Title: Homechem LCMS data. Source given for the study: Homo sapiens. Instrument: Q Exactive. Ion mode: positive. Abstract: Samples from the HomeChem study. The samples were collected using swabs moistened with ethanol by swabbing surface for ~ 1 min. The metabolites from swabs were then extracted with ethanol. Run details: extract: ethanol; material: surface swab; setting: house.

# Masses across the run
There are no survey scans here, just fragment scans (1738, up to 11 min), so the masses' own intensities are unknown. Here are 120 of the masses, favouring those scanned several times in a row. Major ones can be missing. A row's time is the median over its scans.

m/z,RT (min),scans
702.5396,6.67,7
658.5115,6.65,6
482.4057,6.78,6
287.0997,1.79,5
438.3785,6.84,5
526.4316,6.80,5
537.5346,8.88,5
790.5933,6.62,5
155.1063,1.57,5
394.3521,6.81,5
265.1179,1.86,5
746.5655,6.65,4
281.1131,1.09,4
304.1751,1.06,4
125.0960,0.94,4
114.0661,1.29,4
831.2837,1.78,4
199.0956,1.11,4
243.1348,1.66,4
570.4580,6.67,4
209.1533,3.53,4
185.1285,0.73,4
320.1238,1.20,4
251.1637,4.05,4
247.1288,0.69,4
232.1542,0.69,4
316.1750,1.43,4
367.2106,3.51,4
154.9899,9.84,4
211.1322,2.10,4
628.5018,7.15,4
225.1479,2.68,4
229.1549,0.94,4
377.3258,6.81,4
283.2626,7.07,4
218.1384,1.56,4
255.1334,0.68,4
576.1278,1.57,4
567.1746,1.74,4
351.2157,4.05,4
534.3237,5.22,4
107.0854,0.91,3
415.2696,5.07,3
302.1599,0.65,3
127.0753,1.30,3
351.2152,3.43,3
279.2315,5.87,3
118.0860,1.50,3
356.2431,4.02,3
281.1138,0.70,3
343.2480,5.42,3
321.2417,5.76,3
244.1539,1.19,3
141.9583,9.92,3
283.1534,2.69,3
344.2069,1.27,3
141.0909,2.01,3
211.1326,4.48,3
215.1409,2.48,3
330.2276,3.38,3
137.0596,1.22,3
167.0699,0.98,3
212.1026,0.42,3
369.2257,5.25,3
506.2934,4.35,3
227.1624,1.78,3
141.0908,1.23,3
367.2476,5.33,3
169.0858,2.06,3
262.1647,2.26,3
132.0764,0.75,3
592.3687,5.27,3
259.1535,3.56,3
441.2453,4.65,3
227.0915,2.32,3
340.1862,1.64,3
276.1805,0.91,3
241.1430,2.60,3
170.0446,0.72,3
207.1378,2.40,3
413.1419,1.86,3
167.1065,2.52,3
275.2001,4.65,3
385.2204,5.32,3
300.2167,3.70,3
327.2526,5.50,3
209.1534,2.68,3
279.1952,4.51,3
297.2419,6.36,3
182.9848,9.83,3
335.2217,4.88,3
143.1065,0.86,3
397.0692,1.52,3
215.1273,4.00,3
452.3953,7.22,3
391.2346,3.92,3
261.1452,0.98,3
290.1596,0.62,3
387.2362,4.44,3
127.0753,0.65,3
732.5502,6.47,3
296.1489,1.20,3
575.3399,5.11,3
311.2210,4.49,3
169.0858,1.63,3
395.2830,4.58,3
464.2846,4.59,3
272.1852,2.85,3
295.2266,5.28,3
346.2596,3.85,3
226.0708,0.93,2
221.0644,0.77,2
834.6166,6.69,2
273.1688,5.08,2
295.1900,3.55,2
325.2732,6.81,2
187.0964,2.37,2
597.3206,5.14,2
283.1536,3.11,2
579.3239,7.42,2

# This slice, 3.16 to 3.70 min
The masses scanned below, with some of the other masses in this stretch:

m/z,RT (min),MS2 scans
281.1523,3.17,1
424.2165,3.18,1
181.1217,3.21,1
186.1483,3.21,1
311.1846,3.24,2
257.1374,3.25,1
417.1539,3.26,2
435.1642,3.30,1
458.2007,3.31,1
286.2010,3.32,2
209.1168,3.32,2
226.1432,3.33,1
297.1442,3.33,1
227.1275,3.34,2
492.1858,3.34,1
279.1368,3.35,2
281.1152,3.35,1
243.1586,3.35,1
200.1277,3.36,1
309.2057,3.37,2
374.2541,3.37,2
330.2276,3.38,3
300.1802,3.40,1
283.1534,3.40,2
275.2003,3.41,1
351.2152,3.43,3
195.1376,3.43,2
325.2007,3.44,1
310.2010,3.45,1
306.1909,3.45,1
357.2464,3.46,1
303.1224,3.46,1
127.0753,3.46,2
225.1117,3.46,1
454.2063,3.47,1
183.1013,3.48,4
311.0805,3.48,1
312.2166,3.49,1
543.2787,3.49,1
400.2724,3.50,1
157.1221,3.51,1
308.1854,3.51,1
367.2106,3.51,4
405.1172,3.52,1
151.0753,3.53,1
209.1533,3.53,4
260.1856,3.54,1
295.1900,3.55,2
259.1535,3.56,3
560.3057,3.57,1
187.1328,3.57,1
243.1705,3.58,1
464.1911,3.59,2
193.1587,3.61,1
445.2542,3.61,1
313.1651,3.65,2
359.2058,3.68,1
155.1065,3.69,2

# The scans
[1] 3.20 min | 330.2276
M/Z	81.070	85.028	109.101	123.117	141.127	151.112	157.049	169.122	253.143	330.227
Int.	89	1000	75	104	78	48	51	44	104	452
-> Level 3: CAR 10:1;O | C17H31NO5 | [M+H]+. The places of the oxygens and of any double bond are not determined.
Peak assignments:
- 81.070: C6H9+
- 85.028: C4H5O2+
- 109.101: C8H13+
- 123.117: C9H15+
- 141.127: C9H17O+
- 151.112: C10H15O+
- 157.049: C7H9O4+
- 169.122: C10H17O2+
- 253.143: C14H21O4+
- 330.227: precursor

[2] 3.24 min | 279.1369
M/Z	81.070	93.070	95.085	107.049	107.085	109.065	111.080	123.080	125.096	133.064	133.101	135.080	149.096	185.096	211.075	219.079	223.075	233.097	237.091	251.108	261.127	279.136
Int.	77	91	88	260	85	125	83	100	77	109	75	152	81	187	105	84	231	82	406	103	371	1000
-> Tentative composition C19H19O2+. This scan alone may not settle the call.
Possible structures (probability):
- 0.21 Oc1ccc2cc1Oc1ccc(cc1)CCC=CC=CC2 as [M+H]+
- 0.03 Oc1ccc2cc1Oc1ccc(cc1)CCC=CC(O)CC2 as [M+H-H2O]+
- 0.76 none of these
Peak assignments:
- 81.070: C6H9+
- 93.070: C7H9+
- 95.085: C7H11+
- 107.049: C7H7O+
- 107.085: C8H11+
- 109.065: C7H9O+
- 111.080: C7H11O+
- 123.080: C8H11O+
- 133.064: C9H9O+
- 133.101: C10H13+
- 149.096: C10H13O+
- 185.096: C13H13O+ loss of C6H6O
- 211.075: C14H11O2+ loss of C5H8
- 219.079: C16H11O+ loss of C3H8O
- 223.075: C15H11O2+ loss of C4H8
- 233.097: C17H13O+ loss of C2H6O
- 237.091: C16H13O2+ loss of C3H6
- 261.127: C19H17O+ loss of H2O
- 279.136: precursor

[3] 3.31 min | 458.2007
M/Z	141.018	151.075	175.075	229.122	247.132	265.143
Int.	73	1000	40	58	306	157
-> Ion C21H32NO10+, likely [M+NH4]+ of C21H28O10; structure open.
Possible structures for C21H28O10 [M+NH4]+ (probability):
- 0.45 gamma-CEHC glucuronide, Cc1c(OC2OC(C(=O)O)C(O)C(O)C2O)cc2c(c1C)OC(C)(CCC(=O)O)CC2
- 0.55 none of these
Peak assignments:
- 141.018: C6H5O4+
- 151.075: C9H11O2+
- 175.075: C11H11O2+
- 229.122: C15H17O2+
- 247.132: C15H19O3+
- 265.143: C15H21O4+

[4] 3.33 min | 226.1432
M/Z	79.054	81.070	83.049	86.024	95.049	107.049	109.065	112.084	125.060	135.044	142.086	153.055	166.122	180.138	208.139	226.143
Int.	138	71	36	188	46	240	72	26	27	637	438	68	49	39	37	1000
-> Composition C12H20NO3+; not identified further.
Peak assignments:
- 79.054: C6H7+
- 81.070: C6H9+
- 83.049: C5H7O+
- 86.024: C3H4NO2+
- 95.049: C6H7O+
- 107.049: C7H7O+
- 109.065: C7H9O+
- 125.060: C7H9O2+
- 142.086: C7H12NO2+ loss of C5H8O
- 153.055: C8H9O3+ loss of C4H11N
- 166.122: C10H16NO+ loss of C2H4O2
- 180.138: C11H18NO+ loss of CH2O2
- 226.143: precursor

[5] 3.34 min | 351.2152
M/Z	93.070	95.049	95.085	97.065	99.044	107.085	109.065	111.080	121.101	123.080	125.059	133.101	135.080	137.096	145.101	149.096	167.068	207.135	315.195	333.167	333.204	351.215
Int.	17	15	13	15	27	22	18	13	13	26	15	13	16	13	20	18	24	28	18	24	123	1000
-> Ion C18H32NaO5+, likely [M+Na]+ of C18H32O5; structure open. This scan alone may not settle the call.
Peak assignments:
- 93.070: C7H9+
- 95.049: C6H7O+
- 95.085: C7H11+
- 97.065: C6H9O+
- 99.044: C5H7O2+
- 107.085: C8H11+
- 109.065: C7H9O+
- 111.080: C7H11O+
- 121.101: C9H13+
- 123.080: C8H11O+
- 125.059: C7H9O2+
- 133.101: C10H13+
- 137.096: C9H13O+
- 145.101: C11H13+
- 149.096: C10H13O+
- 167.068: C7H12NaO3+
- 207.135: C11H20NaO2+
- 333.204: C18H30NaO4+ loss of H2O
- 351.215: precursor

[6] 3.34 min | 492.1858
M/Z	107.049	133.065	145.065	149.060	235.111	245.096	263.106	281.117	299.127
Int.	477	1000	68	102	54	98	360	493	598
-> [M+NH4]+ of C24H26O10; a weak lead is Enterolactone 3''-glucuronide, O=C1OCC(Cc2cccc(OC3OC(C(=O)O)C(O)C(O)C3O)c2)C1Cc1cccc(O)c1 or something close to it. Likely class: Lignan glycosides.
Possible structures for C24H26O10 [M+NH4]+ (probability):
- 0.26 Enterolactone 3''-glucuronide, O=C1OCC(Cc2cccc(OC3OC(C(=O)O)C(O)C(O)C3O)c2)C1Cc1cccc(O)c1
- 0.24 Enterolactone 3'-glucuronide, O=C1OCC(Cc2cccc(O)c2)C1Cc1cccc(OC2OC(C(=O)O)C(O)C(O)C2O)c1
- 0.50 none of these
Peak assignments:
- 107.049: C7H7O+
- 133.065: C9H9O+
- 145.065: C10H9O+
- 149.060: C9H9O2+
- 235.111: C17H15O+
- 245.096: C18H13O+
- 263.106: C18H15O2+
- 281.117: C18H17O3+
- 299.127: C18H19O4+

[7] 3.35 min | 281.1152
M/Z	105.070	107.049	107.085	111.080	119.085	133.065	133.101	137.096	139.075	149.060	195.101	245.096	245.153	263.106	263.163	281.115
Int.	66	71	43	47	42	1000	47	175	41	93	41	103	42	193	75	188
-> Composition C18H17O3+; not identified further.
Peak assignments:
- 105.070: C8H9+
- 107.049: C7H7O+
- 107.085: C8H11+
- 111.080: C7H11O+
- 119.085: C9H11+
- 133.065: C9H9O+
- 133.101: C10H13+
- 139.075: C8H11O2+
- 149.060: C9H9O2+
- 245.096: C18H13O+ loss of 2 H2O
- 263.106: C18H15O2+ loss of H2O
- 281.115: precursor

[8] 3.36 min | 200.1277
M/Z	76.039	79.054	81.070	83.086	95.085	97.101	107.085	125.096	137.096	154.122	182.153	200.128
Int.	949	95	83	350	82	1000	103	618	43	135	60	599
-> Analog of *N=CC(=O)O with * = one 8:1 acyl chain; mass difference +2.0157, +H2. So [M+H]+ of C10H17NO3. The scaffold is a hypothesis.
Peak assignments:
- 76.039: C2H6NO2+
- 79.054: C6H7+
- 81.070: C6H9+
- 83.086: C6H11+
- 95.085: C7H11+
- 97.101: C7H13+
- 107.085: C8H11+ loss of C2H7NO3
- 154.122: C9H16NO+ loss of CH2O2
- 200.128: precursor

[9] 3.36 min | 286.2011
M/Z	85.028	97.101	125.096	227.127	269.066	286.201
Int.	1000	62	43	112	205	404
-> acylcarnitine; CAR 8:1; C15H27NO4; [M+H]+. Double-bond position and branching are not determined.
Peak assignments:
- 85.028: C4H5O2+
- 97.101: C7H13+
- 227.127: C12H19O4+ loss of C3H9N
- 286.201: precursor

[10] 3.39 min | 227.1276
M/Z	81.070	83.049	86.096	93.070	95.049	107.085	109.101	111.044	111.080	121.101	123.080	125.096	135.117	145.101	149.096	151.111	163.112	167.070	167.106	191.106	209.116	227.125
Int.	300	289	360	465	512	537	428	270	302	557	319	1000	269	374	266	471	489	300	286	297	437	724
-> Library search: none. Formula: undetermined. Losses from the precursor: 2 H2O to 191.106, C2H4O2 to 167.106, CH2O2 + H2O to 163.112, C6H10O4 to 81.070. Small ions: 163.112 C11H15O+, 149.096 C10H13O+, 135.117 C10H15+, 121.101 C9H13+, 109.101 C8H13+, 107.085 C8H11+, 95.049 C6H7O+, 93.070 C7H9+, 86.096 C5H12N+, 83.049 C5H7O+, 81.070 C6H9+. Possible markers: 86.096 (leucine or isoleucine immonium).

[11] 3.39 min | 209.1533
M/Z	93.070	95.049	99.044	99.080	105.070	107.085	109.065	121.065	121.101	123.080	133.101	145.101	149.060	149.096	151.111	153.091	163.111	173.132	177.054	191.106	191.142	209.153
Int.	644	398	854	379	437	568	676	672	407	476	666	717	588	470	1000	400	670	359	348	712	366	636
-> Ion C13H21O2+, likely [M+H]+ of C13H20O2; structure open.
Peak assignments:
- 93.070: C7H9+
- 95.049: C6H7O+
- 99.044: C5H7O2+
- 99.080: C6H11O+
- 105.070: C8H9+
- 107.085: C8H11+
- 109.065: C7H9O+
- 121.065: C8H9O+ loss of C5H12O
- 121.101: C9H13+ loss of C4H8O2
- 123.080: C8H11O+ loss of C5H10O
- 133.101: C10H13+ loss of C3H8O2
- 145.101: C11H13+
- 149.096: C10H13O+ loss of C3H8O
- 151.111: C10H15O+ loss of C3H6O
- 153.091: C9H13O2+ loss of C4H8
- 163.111: C11H15O+ loss of C2H6O
- 173.132: C13H17+ loss of 2 H2O
- 191.142: C13H19O+ loss of H2O
- 209.153: precursor

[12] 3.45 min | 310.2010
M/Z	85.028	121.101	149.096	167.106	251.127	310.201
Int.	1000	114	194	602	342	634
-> acylcarnitine; CAR 10:3; C17H27NO4; [M+H]+. Double-bond position and branching are not determined.
Peak assignments:
- 85.028: C4H5O2+
- 121.101: C9H13+
- 149.096: C10H13O+
- 167.106: C10H15O2+
- 251.127: C14H19O4+ loss of C3H9N
- 310.201: precursor

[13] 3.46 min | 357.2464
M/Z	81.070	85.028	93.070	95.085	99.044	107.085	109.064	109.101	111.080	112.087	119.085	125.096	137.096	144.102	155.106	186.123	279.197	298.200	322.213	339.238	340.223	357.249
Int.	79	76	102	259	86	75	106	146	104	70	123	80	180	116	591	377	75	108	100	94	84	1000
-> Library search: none. Formula: undetermined. Small ions: 155.106 C9H15O2+, 144.102 C7H14NO2+, 119.085 C9H11+, 112.087 C5H10N3+, 111.080 C7H11O+, 109.101 C8H13+, 107.085 C8H11+, 99.044 C5H7O2+, 95.085 C7H11+, 93.070 C7H9+, 85.028 C4H5O2+, 81.070 C6H9+.

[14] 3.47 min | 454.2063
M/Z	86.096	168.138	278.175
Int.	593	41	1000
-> Ion C22H32NO9+, likely [M+H]+ of C22H31NO9; structure open. Likely class: Organooxygen compounds.
Possible structures for C22H31NO9 [M+H]+ (probability):
- 0.12 O=C(O)C1OC(Oc2cc(CCCCC(=O)N3CCCCC3)ccc2O)C(O)C(O)C1O (in silico)
- 0.10 O=C(O)C1OC(Oc2ccc(CCCCC(=O)N3CCCCC3)cc2O)C(O)C(O)C1O (in silico)
- 0.78 none of these
Peak assignments:
- 86.096: C5H12N+
- 168.138: C10H18NO+
- 278.175: C16H24NO3+

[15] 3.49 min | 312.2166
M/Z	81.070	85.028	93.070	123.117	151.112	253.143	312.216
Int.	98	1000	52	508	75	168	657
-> Level 3: CAR 10:2 | C17H29NO4 | [M+H]+.
Peak assignments:
- 81.070: C6H9+
- 85.028: C4H5O2+
- 93.070: C7H9+
- 123.117: C9H15+
- 151.112: C10H15O+
- 253.143: C14H21O4+ loss of C3H9N
- 312.216: precursor

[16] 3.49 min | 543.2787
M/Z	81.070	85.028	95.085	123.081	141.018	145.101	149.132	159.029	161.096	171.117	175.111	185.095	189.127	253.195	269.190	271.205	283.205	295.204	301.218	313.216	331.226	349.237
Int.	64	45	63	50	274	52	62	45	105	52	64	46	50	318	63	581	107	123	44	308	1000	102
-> Ion C27H43O11+, likely [M+H]+ of C27H42O11; structure open. Likely class: Steroids and steroid derivatives.
Possible structures for C27H42O11 [M+H]+ (probability):
- 0.16 CC12CCC(OC3OC(C(=O)O)C(O)C(O)C3O)CC1CCC1C2C(=O)CC2(C)C1CCC2(O)C(O)CO
- 0.07 Cortolone-3-glucuronide, CC12CC(OC3OC(C(=O)O)C(O)C(O)C3O)CCC1CCC1C2C(=O)CC2(C)C1CCC2(O)C(O)CO
- 0.04 CC12CCC(O)CC1CCC1C2C(O)CC2(C)C1CCC2(O)C(=O)COC1OC(C(=O)O)C(O)C(O)C1O
- 0.73 none of these
Peak assignments:
- 81.070: C6H9+
- 85.028: C4H5O2+
- 95.085: C7H11+
- 123.081: C8H11O+
- 141.018: C6H5O4+
- 145.101: C11H13+
- 149.132: C11H17+
- 159.029: C6H7O5+
- 161.096: C11H13O+
- 171.117: C13H15+
- 175.111: C12H15O+
- 185.095: C13H13O+
- 189.127: C13H17O+
- 253.195: C19H25+
- 269.190: C19H25O+
- 271.205: C19H27O+
- 283.205: C20H27O+
- 295.204: C21H27O+
- 313.216: C21H29O2+
- 331.226: C21H31O3+
- 349.237: C21H33O4+

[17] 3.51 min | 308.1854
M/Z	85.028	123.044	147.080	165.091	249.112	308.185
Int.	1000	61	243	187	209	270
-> Composition C17H26NO4+; not identified further.
Peak assignments:
- 85.028: C4H5O2+
- 123.044: C7H7O2+
- 147.080: C10H11O+
- 165.091: C10H13O2+
- 249.112: C14H17O4+ loss of C3H9N
- 308.185: precursor

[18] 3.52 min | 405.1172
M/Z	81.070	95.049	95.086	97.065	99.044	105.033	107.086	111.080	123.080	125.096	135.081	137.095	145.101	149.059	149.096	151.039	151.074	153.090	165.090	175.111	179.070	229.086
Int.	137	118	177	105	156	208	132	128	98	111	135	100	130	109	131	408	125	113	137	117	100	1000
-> Ion C20H21O9+, likely [M+H]+ of C20H20O9; structure open.
Possible structures for C20H20O9 [M+H]+ (probability):
- 0.14 Resveratrol-3-O-glucuronide, O=C(O)C1OC(Oc2cc(O)cc(C=Cc3ccc(O)cc3)c2)C(O)C(O)C1O
- 0.06 Resveratrol 4'-O-glucuronide, O=C(O)C1OC(Oc2ccc(C=Cc3cc(O)cc(O)c3)cc2)C(O)C(O)C1O
- 0.80 none of these
Peak assignments:
- 81.070: C6H9+
- 95.049: C6H7O+
- 95.086: C7H11+
- 97.065: C6H9O+
- 99.044: C5H7O2+
- 105.033: C7H5O+
- 107.086: C8H11+
- 111.080: C7H11O+
- 123.080: C8H11O+
- 137.095: C9H13O+
- 145.101: C11H13+
- 149.059: C9H9O2+
- 149.096: C10H13O+
- 151.039: C8H7O3+
- 151.074: C9H11O2+
- 153.090: C9H13O2+
- 165.090: C10H13O2+
- 175.111: C12H15O+
- 179.070: C10H11O3+
- 229.086: C14H13O3+

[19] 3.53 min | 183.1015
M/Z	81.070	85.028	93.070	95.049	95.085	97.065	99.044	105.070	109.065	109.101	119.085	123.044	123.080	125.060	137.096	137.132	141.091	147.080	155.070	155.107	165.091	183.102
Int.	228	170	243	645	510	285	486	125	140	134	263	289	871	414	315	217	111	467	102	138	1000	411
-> Composition C10H15O3+; not identified further.
Peak assignments:
- 81.070: C6H9+
- 85.028: C4H5O2+ loss of C6H10O
- 93.070: C7H9+ loss of C3H6O3
- 95.049: C6H7O+ loss of C4H8O2
- 95.085: C7H11+ loss of C3H4O3
- 97.065: C6H9O+ loss of C4H6O2
- 99.044: C5H7O2+ loss of C5H8O
- 105.070: C8H9+ loss of C2H6O3
- 109.065: C7H9O+ loss of C3H6O2
- 109.101: C8H13+ loss of C2H2O3
- 119.085: C9H11+ loss of CH2O2 + H2O
- 123.044: C7H7O2+ loss of C3H8O
- 123.080: C8H11O+ loss of C2H4O2
- 125.060: C7H9O2+ loss of C3H6O
- 137.096: C9H13O+ loss of CH2O2
- 141.091: C8H13O2+ loss of C2H2O
- 147.080: C10H11O+ loss of 2 H2O
- 155.070: C8H11O3+ loss of C2H4
- 155.107: C9H15O2+ loss of CO
- 165.091: C10H13O2+ loss of H2O
- 183.102: precursor

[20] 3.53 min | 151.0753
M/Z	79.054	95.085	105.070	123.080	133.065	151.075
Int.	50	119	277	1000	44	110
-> Composition C9H11O2+; not identified further.
Peak assignments:
- 79.054: C6H7+ loss of C3H4O2
- 95.085: C7H11+ loss of C2O2
- 105.070: C8H9+ loss of CH2O2
- 123.080: C8H11O+ loss of CO
- 133.065: C9H9O+ loss of H2O
- 151.075: precursor

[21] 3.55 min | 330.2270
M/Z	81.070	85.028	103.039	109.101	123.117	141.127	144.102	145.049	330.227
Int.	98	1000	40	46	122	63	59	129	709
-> Level 3: CAR 10:1;O | C17H31NO5 | [M+H]+. Only the carbons, unsaturation and extra oxygens of the chain are known.
Peak assignments:
- 81.070: C6H9+
- 85.028: C4H5O2+
- 103.039: C4H7O3+
- 109.101: C8H13+
- 123.117: C9H15+
- 141.127: C9H17O+
- 144.102: C7H14NO2+
- 145.049: C6H9O4+
- 330.227: precursor

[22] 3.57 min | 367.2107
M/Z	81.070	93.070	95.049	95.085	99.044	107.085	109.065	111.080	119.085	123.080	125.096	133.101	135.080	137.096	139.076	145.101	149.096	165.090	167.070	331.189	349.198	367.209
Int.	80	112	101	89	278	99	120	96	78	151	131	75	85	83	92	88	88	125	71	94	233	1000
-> Tentative composition C18H32NaO6+.
Peak assignments:
- 81.070: C6H9+
- 93.070: C7H9+
- 95.049: C6H7O+
- 95.085: C7H11+
- 99.044: C5H7O2+
- 107.085: C8H11+
- 109.065: C7H9O+
- 111.080: C7H11O+
- 119.085: C9H11+
- 123.080: C8H11O+
- 133.101: C10H13+
- 137.096: C9H13O+
- 139.076: C8H11O2+
- 145.101: C11H13+
- 149.096: C10H13O+
- 165.090: C10H13O2+
- 167.070: C9H11O3+
- 349.198: C18H30NaO5+ loss of H2O
- 367.209: precursor

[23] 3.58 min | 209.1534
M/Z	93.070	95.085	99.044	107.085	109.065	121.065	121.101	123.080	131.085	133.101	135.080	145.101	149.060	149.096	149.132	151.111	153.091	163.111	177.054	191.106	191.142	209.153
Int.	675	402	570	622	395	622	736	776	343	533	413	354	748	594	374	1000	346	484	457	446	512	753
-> Composition C13H21O2+; not identified further.
Peak assignments:
- 93.070: C7H9+
- 95.085: C7H11+
- 99.044: C5H7O2+
- 107.085: C8H11+
- 109.065: C7H9O+
- 121.065: C8H9O+ loss of C5H12O
- 121.101: C9H13+ loss of C4H8O2
- 123.080: C8H11O+ loss of C5H10O
- 131.085: C10H11+
- 133.101: C10H13+ loss of C3H8O2
- 145.101: C11H13+
- 149.096: C10H13O+ loss of C3H8O
- 149.132: C11H17+ loss of C2H4O2
- 151.111: C10H15O+ loss of C3H6O
- 153.091: C9H13O2+ loss of C4H8
- 163.111: C11H15O+ loss of C2H6O
- 191.142: C13H19O+ loss of H2O
- 209.153: precursor

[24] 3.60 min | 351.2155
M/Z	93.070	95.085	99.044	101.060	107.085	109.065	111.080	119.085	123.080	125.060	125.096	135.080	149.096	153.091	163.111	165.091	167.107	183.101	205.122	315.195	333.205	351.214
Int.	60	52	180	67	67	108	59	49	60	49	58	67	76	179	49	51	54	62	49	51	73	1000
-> Level 4: C20H31O5+.
Peak assignments:
- 93.070: C7H9+
- 95.085: C7H11+
- 99.044: C5H7O2+
- 101.060: C5H9O2+
- 107.085: C8H11+
- 109.065: C7H9O+
- 111.080: C7H11O+
- 119.085: C9H11+
- 123.080: C8H11O+
- 125.060: C7H9O2+
- 149.096: C10H13O+
- 153.091: C9H13O2+
- 163.111: C11H15O+
- 165.091: C10H13O2+
- 167.107: C10H15O2+
- 183.101: C10H15O3+
- 205.122: C13H17O2+
- 315.195: C20H27O3+ loss of 2 H2O
- 333.205: C20H29O4+ loss of H2O
- 351.214: precursor

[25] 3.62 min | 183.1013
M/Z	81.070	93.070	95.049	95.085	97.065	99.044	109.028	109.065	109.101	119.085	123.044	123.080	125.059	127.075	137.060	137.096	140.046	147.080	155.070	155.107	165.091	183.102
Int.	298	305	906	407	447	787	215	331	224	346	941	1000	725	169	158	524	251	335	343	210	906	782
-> Composition C10H15O3+; not identified further.
Peak assignments:
- 81.070: C6H9+
- 93.070: C7H9+ loss of C3H6O3
- 95.049: C6H7O+ loss of C4H8O2
- 95.085: C7H11+ loss of C3H4O3
- 97.065: C6H9O+ loss of C4H6O2
- 99.044: C5H7O2+ loss of C5H8O
- 109.028: C6H5O2+ loss of C4H10O
- 109.065: C7H9O+ loss of C3H6O2
- 109.101: C8H13+ loss of C2H2O3
- 119.085: C9H11+ loss of CH2O2 + H2O
- 123.044: C7H7O2+ loss of C3H8O
- 123.080: C8H11O+ loss of C2H4O2
- 125.059: C7H9O2+ loss of C3H6O
- 127.075: C7H11O2+ loss of C3H4O
- 137.060: C8H9O2+ loss of C2H6O
- 137.096: C9H13O+ loss of CH2O2
- 140.046: C7H8O3+•
- 147.080: C10H11O+ loss of 2 H2O
- 155.070: C8H11O3+ loss of C2H4
- 155.107: C9H15O2+ loss of CO
- 165.091: C10H13O2+ loss of H2O
- 183.102: precursor

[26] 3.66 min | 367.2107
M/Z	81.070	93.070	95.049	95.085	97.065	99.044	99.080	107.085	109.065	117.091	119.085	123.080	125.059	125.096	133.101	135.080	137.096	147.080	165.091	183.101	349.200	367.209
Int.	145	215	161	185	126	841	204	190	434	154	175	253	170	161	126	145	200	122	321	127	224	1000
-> Tentative composition C20H31O6+.
Peak assignments:
- 81.070: C6H9+
- 93.070: C7H9+
- 95.049: C6H7O+
- 95.085: C7H11+
- 97.065: C6H9O+
- 99.044: C5H7O2+
- 99.080: C6H11O+
- 107.085: C8H11+
- 109.065: C7H9O+
- 117.091: C6H13O2+
- 119.085: C9H11+
- 123.080: C8H11O+
- 125.059: C7H9O2+
- 133.101: C10H13+
- 137.096: C9H13O+
- 147.080: C10H11O+
- 165.091: C10H13O2+
- 183.101: C10H15O3+
- 349.200: C20H29O5+ loss of H2O
- 367.209: precursor

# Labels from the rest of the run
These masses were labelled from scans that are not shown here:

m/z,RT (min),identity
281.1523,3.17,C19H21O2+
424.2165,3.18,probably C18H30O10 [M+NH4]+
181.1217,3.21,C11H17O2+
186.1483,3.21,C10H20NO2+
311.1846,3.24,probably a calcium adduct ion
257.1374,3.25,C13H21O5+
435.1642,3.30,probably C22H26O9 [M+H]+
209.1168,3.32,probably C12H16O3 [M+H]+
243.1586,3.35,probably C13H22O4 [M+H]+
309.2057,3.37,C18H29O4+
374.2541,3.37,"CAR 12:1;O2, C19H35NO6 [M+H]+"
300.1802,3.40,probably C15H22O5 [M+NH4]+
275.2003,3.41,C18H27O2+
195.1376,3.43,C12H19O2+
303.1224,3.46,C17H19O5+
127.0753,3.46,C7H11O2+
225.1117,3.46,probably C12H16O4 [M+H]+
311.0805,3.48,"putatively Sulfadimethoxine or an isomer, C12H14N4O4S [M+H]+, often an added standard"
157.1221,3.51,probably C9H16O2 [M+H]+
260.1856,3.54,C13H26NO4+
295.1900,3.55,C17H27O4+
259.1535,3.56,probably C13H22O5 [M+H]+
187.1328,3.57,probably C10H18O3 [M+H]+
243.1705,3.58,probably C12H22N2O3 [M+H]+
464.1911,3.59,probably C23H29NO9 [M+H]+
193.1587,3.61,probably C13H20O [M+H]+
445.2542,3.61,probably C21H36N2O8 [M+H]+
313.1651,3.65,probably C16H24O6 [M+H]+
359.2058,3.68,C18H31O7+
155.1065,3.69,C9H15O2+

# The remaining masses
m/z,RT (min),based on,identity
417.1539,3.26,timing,probably [M+H-H2O]+ of the molecule that gives 435.1642 (C22H26O9)
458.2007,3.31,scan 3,probably C21H28O10 [M+NH4]+
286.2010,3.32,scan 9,"CAR 8:1, C15H27NO4 [M+H]+"
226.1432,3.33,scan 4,C12H20NO3+
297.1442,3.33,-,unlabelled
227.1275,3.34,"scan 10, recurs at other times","unlabelled (perhaps background, or a peak's tail)"
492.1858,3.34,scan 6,"tentatively Enterolactone 3''-glucuronide or an isomer, C24H26O10 [M+NH4]+"
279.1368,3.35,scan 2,tentatively C19H19O2+
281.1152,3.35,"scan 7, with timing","C18H17O3+, though it may just be [M+K]+ of the molecule that gives 243.1586 (C13H22O4)"
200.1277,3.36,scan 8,probably C10H17NO3 [M+H]+
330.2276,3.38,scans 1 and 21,"CAR 10:1;O, C17H31NO5 [M+H]+"
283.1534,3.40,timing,probably [M+H]+ of the molecule that gives 300.1802 (C15H22O5)
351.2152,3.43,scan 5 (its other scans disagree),probably C18H32O5 [M+Na]+
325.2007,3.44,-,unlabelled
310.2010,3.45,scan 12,"CAR 10:3, C17H27NO4 [M+H]+"
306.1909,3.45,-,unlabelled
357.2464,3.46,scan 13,unlabelled
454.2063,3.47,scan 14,probably C22H31NO9 [M+H]+
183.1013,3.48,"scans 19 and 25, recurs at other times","C10H15O3+ (perhaps background, or a peak's tail)"
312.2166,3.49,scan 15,"CAR 10:2, C17H29NO4 [M+H]+"
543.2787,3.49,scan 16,probably C27H42O11 [M+H]+
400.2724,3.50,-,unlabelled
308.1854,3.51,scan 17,C17H26NO4+
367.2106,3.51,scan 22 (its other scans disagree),tentatively C18H32NaO6+
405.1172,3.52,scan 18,probably C20H20O9 [M+H]+
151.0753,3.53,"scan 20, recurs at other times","C9H11O2+ (perhaps background, or a peak's tail)"
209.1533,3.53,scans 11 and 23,probably C13H20O2 [M+H]+
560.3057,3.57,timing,probably [M+NH4]+ of the molecule that gives 543.2787 (C27H42O11)

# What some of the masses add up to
- At 3.30 min, 2 masses probably come from one molecule, C22H26O9: 435.1642 [M+H]+ and 417.1539 [M+H-H2O]+.
- At 3.40 min, 2 masses probably come from one molecule, C15H22O5: 300.1802 [M+NH4]+ and 283.1534 [M+H]+.
- At 3.49 min, 2 masses probably come from one molecule, C27H42O11: 543.2787 [M+H]+ and 560.3057 [M+NH4]+.